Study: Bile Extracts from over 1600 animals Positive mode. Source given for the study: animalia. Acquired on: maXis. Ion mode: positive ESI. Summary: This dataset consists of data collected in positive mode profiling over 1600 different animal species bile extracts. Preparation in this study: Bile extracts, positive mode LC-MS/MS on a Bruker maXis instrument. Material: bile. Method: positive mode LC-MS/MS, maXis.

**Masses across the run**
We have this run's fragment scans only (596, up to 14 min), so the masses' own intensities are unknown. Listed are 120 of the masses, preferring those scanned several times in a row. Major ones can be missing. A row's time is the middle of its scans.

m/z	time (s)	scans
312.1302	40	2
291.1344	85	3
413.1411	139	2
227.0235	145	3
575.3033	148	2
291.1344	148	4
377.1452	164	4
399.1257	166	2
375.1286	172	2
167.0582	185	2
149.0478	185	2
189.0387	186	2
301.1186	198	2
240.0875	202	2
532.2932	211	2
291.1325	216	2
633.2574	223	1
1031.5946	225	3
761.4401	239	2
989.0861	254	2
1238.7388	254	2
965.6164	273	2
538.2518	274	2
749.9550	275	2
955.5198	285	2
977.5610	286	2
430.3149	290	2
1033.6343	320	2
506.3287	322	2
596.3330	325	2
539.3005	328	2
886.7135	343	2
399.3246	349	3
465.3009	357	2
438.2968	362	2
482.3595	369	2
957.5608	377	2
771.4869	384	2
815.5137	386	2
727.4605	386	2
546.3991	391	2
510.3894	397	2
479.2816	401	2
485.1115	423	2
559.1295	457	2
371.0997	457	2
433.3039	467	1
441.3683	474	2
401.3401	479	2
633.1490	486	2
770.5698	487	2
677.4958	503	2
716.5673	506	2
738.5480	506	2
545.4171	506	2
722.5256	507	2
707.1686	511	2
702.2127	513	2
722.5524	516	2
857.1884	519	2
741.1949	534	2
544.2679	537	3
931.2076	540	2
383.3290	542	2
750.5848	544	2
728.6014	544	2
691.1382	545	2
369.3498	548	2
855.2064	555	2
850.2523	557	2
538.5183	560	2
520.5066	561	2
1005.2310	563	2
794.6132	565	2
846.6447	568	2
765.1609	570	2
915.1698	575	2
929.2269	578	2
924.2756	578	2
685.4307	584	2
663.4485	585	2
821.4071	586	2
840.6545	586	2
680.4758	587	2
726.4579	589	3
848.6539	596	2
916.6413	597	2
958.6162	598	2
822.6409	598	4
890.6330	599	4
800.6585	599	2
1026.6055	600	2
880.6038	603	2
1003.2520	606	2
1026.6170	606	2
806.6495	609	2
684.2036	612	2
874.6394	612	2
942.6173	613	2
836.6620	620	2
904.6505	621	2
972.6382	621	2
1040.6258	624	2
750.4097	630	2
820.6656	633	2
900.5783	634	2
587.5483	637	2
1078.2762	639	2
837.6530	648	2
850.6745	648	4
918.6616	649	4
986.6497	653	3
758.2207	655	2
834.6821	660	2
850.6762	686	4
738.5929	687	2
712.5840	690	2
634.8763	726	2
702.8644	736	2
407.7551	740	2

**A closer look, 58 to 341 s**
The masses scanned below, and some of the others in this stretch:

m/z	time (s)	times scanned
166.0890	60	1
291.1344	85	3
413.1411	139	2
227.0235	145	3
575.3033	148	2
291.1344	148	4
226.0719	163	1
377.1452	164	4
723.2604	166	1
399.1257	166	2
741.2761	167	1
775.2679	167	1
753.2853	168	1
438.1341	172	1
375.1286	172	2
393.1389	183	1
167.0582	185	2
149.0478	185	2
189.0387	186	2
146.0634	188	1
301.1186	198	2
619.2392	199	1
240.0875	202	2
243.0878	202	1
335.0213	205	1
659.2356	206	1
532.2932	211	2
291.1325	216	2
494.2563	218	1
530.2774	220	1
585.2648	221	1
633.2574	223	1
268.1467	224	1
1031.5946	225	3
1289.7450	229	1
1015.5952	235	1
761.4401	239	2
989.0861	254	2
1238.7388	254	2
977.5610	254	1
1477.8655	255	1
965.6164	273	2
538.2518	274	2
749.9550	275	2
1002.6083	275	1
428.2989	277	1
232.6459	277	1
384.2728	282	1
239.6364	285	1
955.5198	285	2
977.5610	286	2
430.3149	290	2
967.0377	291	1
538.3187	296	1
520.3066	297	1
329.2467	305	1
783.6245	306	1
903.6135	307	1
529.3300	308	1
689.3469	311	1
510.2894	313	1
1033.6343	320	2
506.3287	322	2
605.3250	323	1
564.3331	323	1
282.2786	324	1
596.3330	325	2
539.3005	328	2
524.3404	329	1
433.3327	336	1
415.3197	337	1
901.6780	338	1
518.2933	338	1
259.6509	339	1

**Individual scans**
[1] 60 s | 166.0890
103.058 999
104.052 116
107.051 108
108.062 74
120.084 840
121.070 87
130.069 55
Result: Neutral losses: CH2O2 to 120.084. Tentative formulas, best first: C6H16NO2S+, score 0.85. If right, neutral C6H15NO2S, [M+H]+. Under C6H16NO2S+: peaks explained: 130.069 C6H12NS+, 120.084 C5H14NS+, 104.052 C4H10NS+, 103.058 C5H11S+.

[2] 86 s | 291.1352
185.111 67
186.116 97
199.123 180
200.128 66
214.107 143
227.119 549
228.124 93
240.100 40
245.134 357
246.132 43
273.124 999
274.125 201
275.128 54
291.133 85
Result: C15H19N2O4+; most likely C15H18N2O4 as [M+H]+. No structure assigned. Estimated probability 0.91.
Peak assignments:
- 199.123: C13H15N2+ loss of C2H4O4
- 214.107: C10H16NO4+ loss of C5H3N
- 227.119: C14H15N2O+ loss of CH2O2 + H2O
- 273.124: C15H17N2O3+ loss of H2O
- 291.133: C15H19N2O4+ precursor

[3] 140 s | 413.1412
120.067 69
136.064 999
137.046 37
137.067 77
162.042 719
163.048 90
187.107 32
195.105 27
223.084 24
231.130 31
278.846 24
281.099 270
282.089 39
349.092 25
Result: N6-Threonylcarbamoyladenosine, C15H20N6O8, [M+H]+, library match (level 2). SMILES c1(NC(=O)NC(C(=O)O)C(C)O)ncnc2c1ncn2C1OC(CO)C(O)C1O. Belongs to Nucleosides, nucleotides, and analogues / Purine nucleosides.
Peak assignments:
- 136.064: C7H8N2O+•
- 162.042: C6H4N5O+

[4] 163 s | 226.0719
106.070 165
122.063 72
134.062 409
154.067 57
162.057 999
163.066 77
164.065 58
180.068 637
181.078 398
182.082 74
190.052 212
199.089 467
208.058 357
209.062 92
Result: The ion is C10H12NO5+. A better scan would help confirm this. Some main peaks are unassigned, so the spectrum may be mixed.

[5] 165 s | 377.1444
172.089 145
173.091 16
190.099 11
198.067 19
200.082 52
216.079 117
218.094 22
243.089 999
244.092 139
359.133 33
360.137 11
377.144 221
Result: Riboflavin, C17H20N4O6, [M+H]+, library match (level 2). SMILES Cc1cc2nc3c(=O)[nH]c(=O)nc-3n(CC(O)C(O)C(O)CO)c2cc1C. Compound class: Pteridines and derivatives.
Peak assignments:
- 172.089: C12H12O+•
- 198.067: C11H8N3O+
- 200.082: C11H10N3O+
- 377.144: C17H21N4O6+ precursor

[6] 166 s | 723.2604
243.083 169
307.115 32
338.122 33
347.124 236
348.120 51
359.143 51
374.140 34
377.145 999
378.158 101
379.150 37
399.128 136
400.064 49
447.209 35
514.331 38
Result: Tentative formulas, best first: C36H44NaO14+, score 0.11.

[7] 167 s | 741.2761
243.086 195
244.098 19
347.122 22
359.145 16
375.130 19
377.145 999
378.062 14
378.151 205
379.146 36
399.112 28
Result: Tentative formulas, best first: C38H45O15+, score 0.18.

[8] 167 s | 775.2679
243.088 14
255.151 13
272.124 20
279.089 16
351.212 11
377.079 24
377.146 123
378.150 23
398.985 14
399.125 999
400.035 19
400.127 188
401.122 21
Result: Appears at about the same time as scan 5, and together they fit one molecule, C17H20N4O6, as [M+H]+ there and [2M+Na]+ here. The ion is then C34H40N8NaO12+.

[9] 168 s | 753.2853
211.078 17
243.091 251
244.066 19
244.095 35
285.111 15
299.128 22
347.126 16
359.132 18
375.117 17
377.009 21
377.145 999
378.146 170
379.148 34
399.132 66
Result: Appears at about the same time as scan 5, and together they fit one molecule, C17H20N4O6, as [M+H]+ there and [2M+H]+ here. The ion is then C34H41N8O12+.
Peak assignments:
- 243.091: C17H11N2+

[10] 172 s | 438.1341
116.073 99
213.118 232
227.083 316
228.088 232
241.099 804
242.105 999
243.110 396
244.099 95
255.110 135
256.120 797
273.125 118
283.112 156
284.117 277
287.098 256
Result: Tentative formulas, best first: C19H24N3O7S+, score 0.09.

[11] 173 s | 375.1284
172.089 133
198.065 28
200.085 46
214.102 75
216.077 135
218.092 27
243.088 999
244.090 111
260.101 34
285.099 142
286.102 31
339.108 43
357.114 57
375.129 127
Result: C17H19N4O6+; most likely C17H18N4O6 as [M+H]+. No structure assigned. Estimated probability 0.96. Class: Pteridines and derivatives.
Peak assignments:
- 172.089: C12H12O+•
- 216.077: C11H10N3O2+
- 243.088: C12H11N4O2+
- 285.099: C14H13N4O3+ loss of C3H6O3
- 339.108: C17H15N4O4+ loss of 2 H2O
- 375.129: C17H19N4O6+ precursor
Ranked candidates for C17H18N4O6 [M+H]+:
- Cc1cc2nc3c(=O)[nH]c(=O)nc-3n(CC(O)C(O)C(=O)CO)c2cc1C (0.27)
- Cc1cc2nc3c(=O)[nH]c(=O)nc-3n(CC3OC(O)C(O)C3O)c2cc1C (0.06)
- not listed (0.67)

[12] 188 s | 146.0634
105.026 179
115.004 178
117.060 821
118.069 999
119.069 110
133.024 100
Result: Neutral losses: CO to 118.069.

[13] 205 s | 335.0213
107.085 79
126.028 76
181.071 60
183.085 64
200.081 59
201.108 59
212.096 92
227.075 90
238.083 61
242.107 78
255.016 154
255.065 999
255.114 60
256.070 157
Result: Best ion formula, uncertain: C15H11O7S+. Estimated probability 0.56.
Peak assignments:
- 255.065: C15H11O4+ loss of SO3
Ranked candidates for C15H10O7S [M+H]+:
- Daidzein 4'-sulfate, O=c1c(-c2ccc(OS(=O)(=O)O)cc2)coc2cc(O)ccc12 (0.05)
- [3-(4-hydroxyphenyl)-4-oxochromen-7-yl] hydrogen sulfate, O=c1c(-c2ccc(O)cc2)coc2cc(OS(=O)(=O)O)ccc12 (0.04)
- (5-hydroxy-4-oxo-2-phenylchromen-7-yl) hydrogen sulfate, O=c1cc(-c2ccccc2)oc2cc(OS(=O)(=O)O)cc(O)c12 (0.04)
- O=c1c(-c2ccc(O)c(S(=O)(=O)O)c2)coc2cc(O)ccc12 (0.03)
- not listed (0.84)

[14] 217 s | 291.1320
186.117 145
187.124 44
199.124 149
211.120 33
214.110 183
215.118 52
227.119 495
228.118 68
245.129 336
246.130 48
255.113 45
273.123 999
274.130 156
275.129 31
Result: C15H19N2O4+; most likely C15H18N2O4 as [M+H]+. No structure assigned. Estimated probability 0.92.
Peak assignments:
- 186.117: C12H14N2+•
- 187.124: C12H15N2+
- 199.124: C13H15N2+ loss of C2H4O4
- 214.110: C13H14N2O+•
- 215.118: C13H15N2O+ loss of C2H4O3
- 227.119: C14H15N2O+ loss of CH2O2 + H2O
- 245.129: C14H17N2O2+ loss of CH2O2
- 255.113: C15H15N2O2+ loss of 2 H2O
- 273.123: C15H17N2O3+ loss of H2O

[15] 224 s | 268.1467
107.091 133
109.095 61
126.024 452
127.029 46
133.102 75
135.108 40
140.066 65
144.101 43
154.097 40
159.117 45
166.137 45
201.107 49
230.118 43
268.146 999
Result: Fragments with one fitting formula: 159.117 C12H15+, 133.102 C10H13+.

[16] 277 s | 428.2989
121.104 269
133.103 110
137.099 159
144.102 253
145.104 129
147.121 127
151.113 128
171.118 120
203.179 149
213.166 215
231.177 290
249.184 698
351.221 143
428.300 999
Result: Fragments with one fitting formula: 171.118 C13H15+.

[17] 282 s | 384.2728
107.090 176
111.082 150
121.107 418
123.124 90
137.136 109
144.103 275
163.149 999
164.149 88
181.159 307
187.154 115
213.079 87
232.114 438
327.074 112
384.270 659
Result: Fragments with one fitting formula: 163.149 C12H19+, 111.082 C7H11O+.

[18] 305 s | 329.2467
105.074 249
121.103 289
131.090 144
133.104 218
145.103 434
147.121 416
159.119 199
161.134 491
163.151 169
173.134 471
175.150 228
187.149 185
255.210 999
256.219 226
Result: The ion is C22H33O2+. Estimated probability 1.00. Class: Steroids and steroid derivatives.
Peak assignments:
- 121.103: C9H13+
- 161.134: C12H17+
- 173.134: C13H17+
- 175.150: C13H19+
- 187.149: C14H19+
- 255.210: C19H27+ loss of C3H6O2
- 256.219: C19H28+•

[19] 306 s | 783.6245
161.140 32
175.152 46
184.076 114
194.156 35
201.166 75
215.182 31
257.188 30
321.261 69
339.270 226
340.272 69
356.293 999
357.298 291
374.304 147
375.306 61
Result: The ion is C48H83N2O6+. Estimated probability 0.94. Class: Steroids and steroid derivatives.
Peak assignments:
- 184.076: C12H10NO+
- 201.166: C15H21+
- 321.261: C24H33+
- 339.270: C24H35O+
Ranked candidates for C24H41NO3 [2M+H]+:
- CC(CCC(N)=O)C1CCC2C3CC(O)C4CC(O)CCC4(C)C3CCC12C (in silico) (0.17)
- CC(CCC(N)=O)C1CCC2C3C(O)CC4CC(O)CCC4(C)C3CCC12C (0.14)
- not listed (0.69)

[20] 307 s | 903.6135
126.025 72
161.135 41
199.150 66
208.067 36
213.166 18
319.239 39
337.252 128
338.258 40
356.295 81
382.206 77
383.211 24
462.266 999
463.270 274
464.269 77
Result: A weak lead: LPC O-14:1, C22H46NO6P, [2M+H]+. This ion alone may not settle the call. Estimated probability 0.64.
Peak assignments:
- 356.295: C24H38NO+

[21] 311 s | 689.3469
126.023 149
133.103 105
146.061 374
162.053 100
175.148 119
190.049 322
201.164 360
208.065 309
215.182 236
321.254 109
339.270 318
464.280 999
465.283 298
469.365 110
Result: Unknown.

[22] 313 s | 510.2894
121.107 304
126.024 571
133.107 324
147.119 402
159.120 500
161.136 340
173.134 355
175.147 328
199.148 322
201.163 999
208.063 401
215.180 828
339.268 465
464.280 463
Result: Fragments with one fitting formula: 173.134 C13H17+.

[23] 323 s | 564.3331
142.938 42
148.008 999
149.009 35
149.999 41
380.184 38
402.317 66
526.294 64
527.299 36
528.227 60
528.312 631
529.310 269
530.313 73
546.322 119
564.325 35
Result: C29H51NNaO6S+; most likely C29H51NO6S as [M+Na]+. No structure assigned. Estimated probability 0.95. Class: Steroids and steroid derivatives.
Peak assignments:
- 148.008: C4H6NO3S+
- 149.999: C5H5NNaOS+
- 546.322: C29H49NNaO5S+ loss of H2O

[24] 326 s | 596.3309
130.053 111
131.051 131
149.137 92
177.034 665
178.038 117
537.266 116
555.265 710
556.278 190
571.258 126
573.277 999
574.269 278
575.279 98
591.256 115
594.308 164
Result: Best ion formula, uncertain: C30H50N3O7S+. A better scan would help confirm this. Some main peaks are unassigned, so the spectrum may be mixed.

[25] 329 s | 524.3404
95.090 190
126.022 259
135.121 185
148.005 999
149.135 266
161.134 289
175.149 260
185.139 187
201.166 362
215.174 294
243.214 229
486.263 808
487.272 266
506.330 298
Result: Best ion formula, uncertain: C29H50NO5S+. Estimated probability 0.88.
Peak assignments:
- 126.022: C2H8NO3S+
- 161.134: C12H17+
- 175.149: C13H19+
- 201.166: C15H21+
- 243.214: C15H31S+
- 506.330: C29H48NO4S+ loss of H2O

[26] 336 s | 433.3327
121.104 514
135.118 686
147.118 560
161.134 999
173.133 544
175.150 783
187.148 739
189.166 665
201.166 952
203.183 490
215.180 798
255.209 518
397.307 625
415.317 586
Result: The ion is C27H45O4+. A better scan would help confirm this.

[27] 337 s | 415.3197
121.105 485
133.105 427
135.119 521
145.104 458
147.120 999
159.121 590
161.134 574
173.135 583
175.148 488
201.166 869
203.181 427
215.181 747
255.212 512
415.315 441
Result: The ion is C27H43O3+. A better scan would help confirm this. Some main peaks are unassigned, so the spectrum may be mixed.

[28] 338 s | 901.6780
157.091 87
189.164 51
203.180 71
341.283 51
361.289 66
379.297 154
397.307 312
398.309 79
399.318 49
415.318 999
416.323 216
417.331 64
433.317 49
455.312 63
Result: Best ion formula, uncertain: C54H93O10+. A better scan would help confirm this.

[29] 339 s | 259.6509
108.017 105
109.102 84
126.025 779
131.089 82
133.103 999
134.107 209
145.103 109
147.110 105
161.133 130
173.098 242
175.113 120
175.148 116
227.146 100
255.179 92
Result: No annotation.

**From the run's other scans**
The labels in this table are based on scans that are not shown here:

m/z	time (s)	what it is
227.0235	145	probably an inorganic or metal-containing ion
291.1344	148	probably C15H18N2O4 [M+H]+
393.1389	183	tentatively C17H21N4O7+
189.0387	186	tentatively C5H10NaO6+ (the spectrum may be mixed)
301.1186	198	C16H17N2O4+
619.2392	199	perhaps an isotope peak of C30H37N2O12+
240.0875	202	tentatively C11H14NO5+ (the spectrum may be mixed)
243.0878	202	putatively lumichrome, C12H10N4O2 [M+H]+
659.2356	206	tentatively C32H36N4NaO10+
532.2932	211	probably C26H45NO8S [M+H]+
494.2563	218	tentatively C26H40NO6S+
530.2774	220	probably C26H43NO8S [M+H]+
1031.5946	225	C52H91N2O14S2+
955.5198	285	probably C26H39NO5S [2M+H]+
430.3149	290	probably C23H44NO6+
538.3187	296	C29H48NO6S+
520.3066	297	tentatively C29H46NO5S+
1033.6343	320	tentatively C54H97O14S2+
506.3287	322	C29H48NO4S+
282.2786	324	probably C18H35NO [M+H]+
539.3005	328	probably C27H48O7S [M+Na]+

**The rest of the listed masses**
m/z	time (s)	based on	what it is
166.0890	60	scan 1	unlabelled
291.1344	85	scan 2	probably C15H18N2O4 [M+H]+
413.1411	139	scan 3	putatively N6-Threonylcarbamoyladenosine, C15H20N6O8 [M+H]+
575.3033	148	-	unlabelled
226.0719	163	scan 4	probably C10H12NO5+ (the spectrum may be mixed)
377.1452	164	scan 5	putatively Riboflavin, C17H20N4O6 [M+H]+
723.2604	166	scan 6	unlabelled
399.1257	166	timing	probably [M+Na]+ of the molecule that gives 377.1452 (putatively Riboflavin)
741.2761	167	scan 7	unlabelled
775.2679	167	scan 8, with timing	probably [2M+Na]+ of the molecule that gives 377.1452 (putatively Riboflavin)
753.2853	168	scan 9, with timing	probably [2M+H]+ of the molecule that gives 377.1452 (putatively Riboflavin)
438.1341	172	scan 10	unlabelled
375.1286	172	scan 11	probably C17H18N4O6 [M+H]+
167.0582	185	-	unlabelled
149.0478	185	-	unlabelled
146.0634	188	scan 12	unlabelled
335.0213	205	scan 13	tentatively C15H11O7S+
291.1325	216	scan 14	probably C15H18N2O4 [M+H]+
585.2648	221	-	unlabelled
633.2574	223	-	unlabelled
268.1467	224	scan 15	unlabelled
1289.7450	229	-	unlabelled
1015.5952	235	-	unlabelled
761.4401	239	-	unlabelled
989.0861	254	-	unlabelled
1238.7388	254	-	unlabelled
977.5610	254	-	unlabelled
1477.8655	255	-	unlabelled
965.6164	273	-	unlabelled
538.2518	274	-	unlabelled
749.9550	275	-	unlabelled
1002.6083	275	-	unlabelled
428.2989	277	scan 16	unlabelled
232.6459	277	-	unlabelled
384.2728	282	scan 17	unlabelled
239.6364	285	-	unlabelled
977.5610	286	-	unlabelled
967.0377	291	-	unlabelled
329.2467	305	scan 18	C22H33O2+
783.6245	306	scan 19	C48H83N2O6+
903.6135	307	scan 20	tentatively LPC O-14:1, C22H46NO6P [2M+H]+
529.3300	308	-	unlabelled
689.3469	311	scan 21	unlabelled
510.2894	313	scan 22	unlabelled
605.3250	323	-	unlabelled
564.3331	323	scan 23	probably C29H51NO6S [M+Na]+
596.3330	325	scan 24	tentatively C30H50N3O7S+ (the spectrum may be mixed)
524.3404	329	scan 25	tentatively C29H50NO5S+
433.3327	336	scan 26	probably C27H45O4+
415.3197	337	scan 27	probably C27H43O3+ (the spectrum may be mixed)
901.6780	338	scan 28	tentatively C54H93O10+
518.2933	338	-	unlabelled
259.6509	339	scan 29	unlabelled

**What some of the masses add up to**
- At 164 s, 4 masses probably come from one molecule, putatively Riboflavin (C17H20N4O6): 377.1452 [M+H]+, 399.1257 [M+Na]+, 753.2853 [2M+H]+ and 775.2679 [2M+Na]+.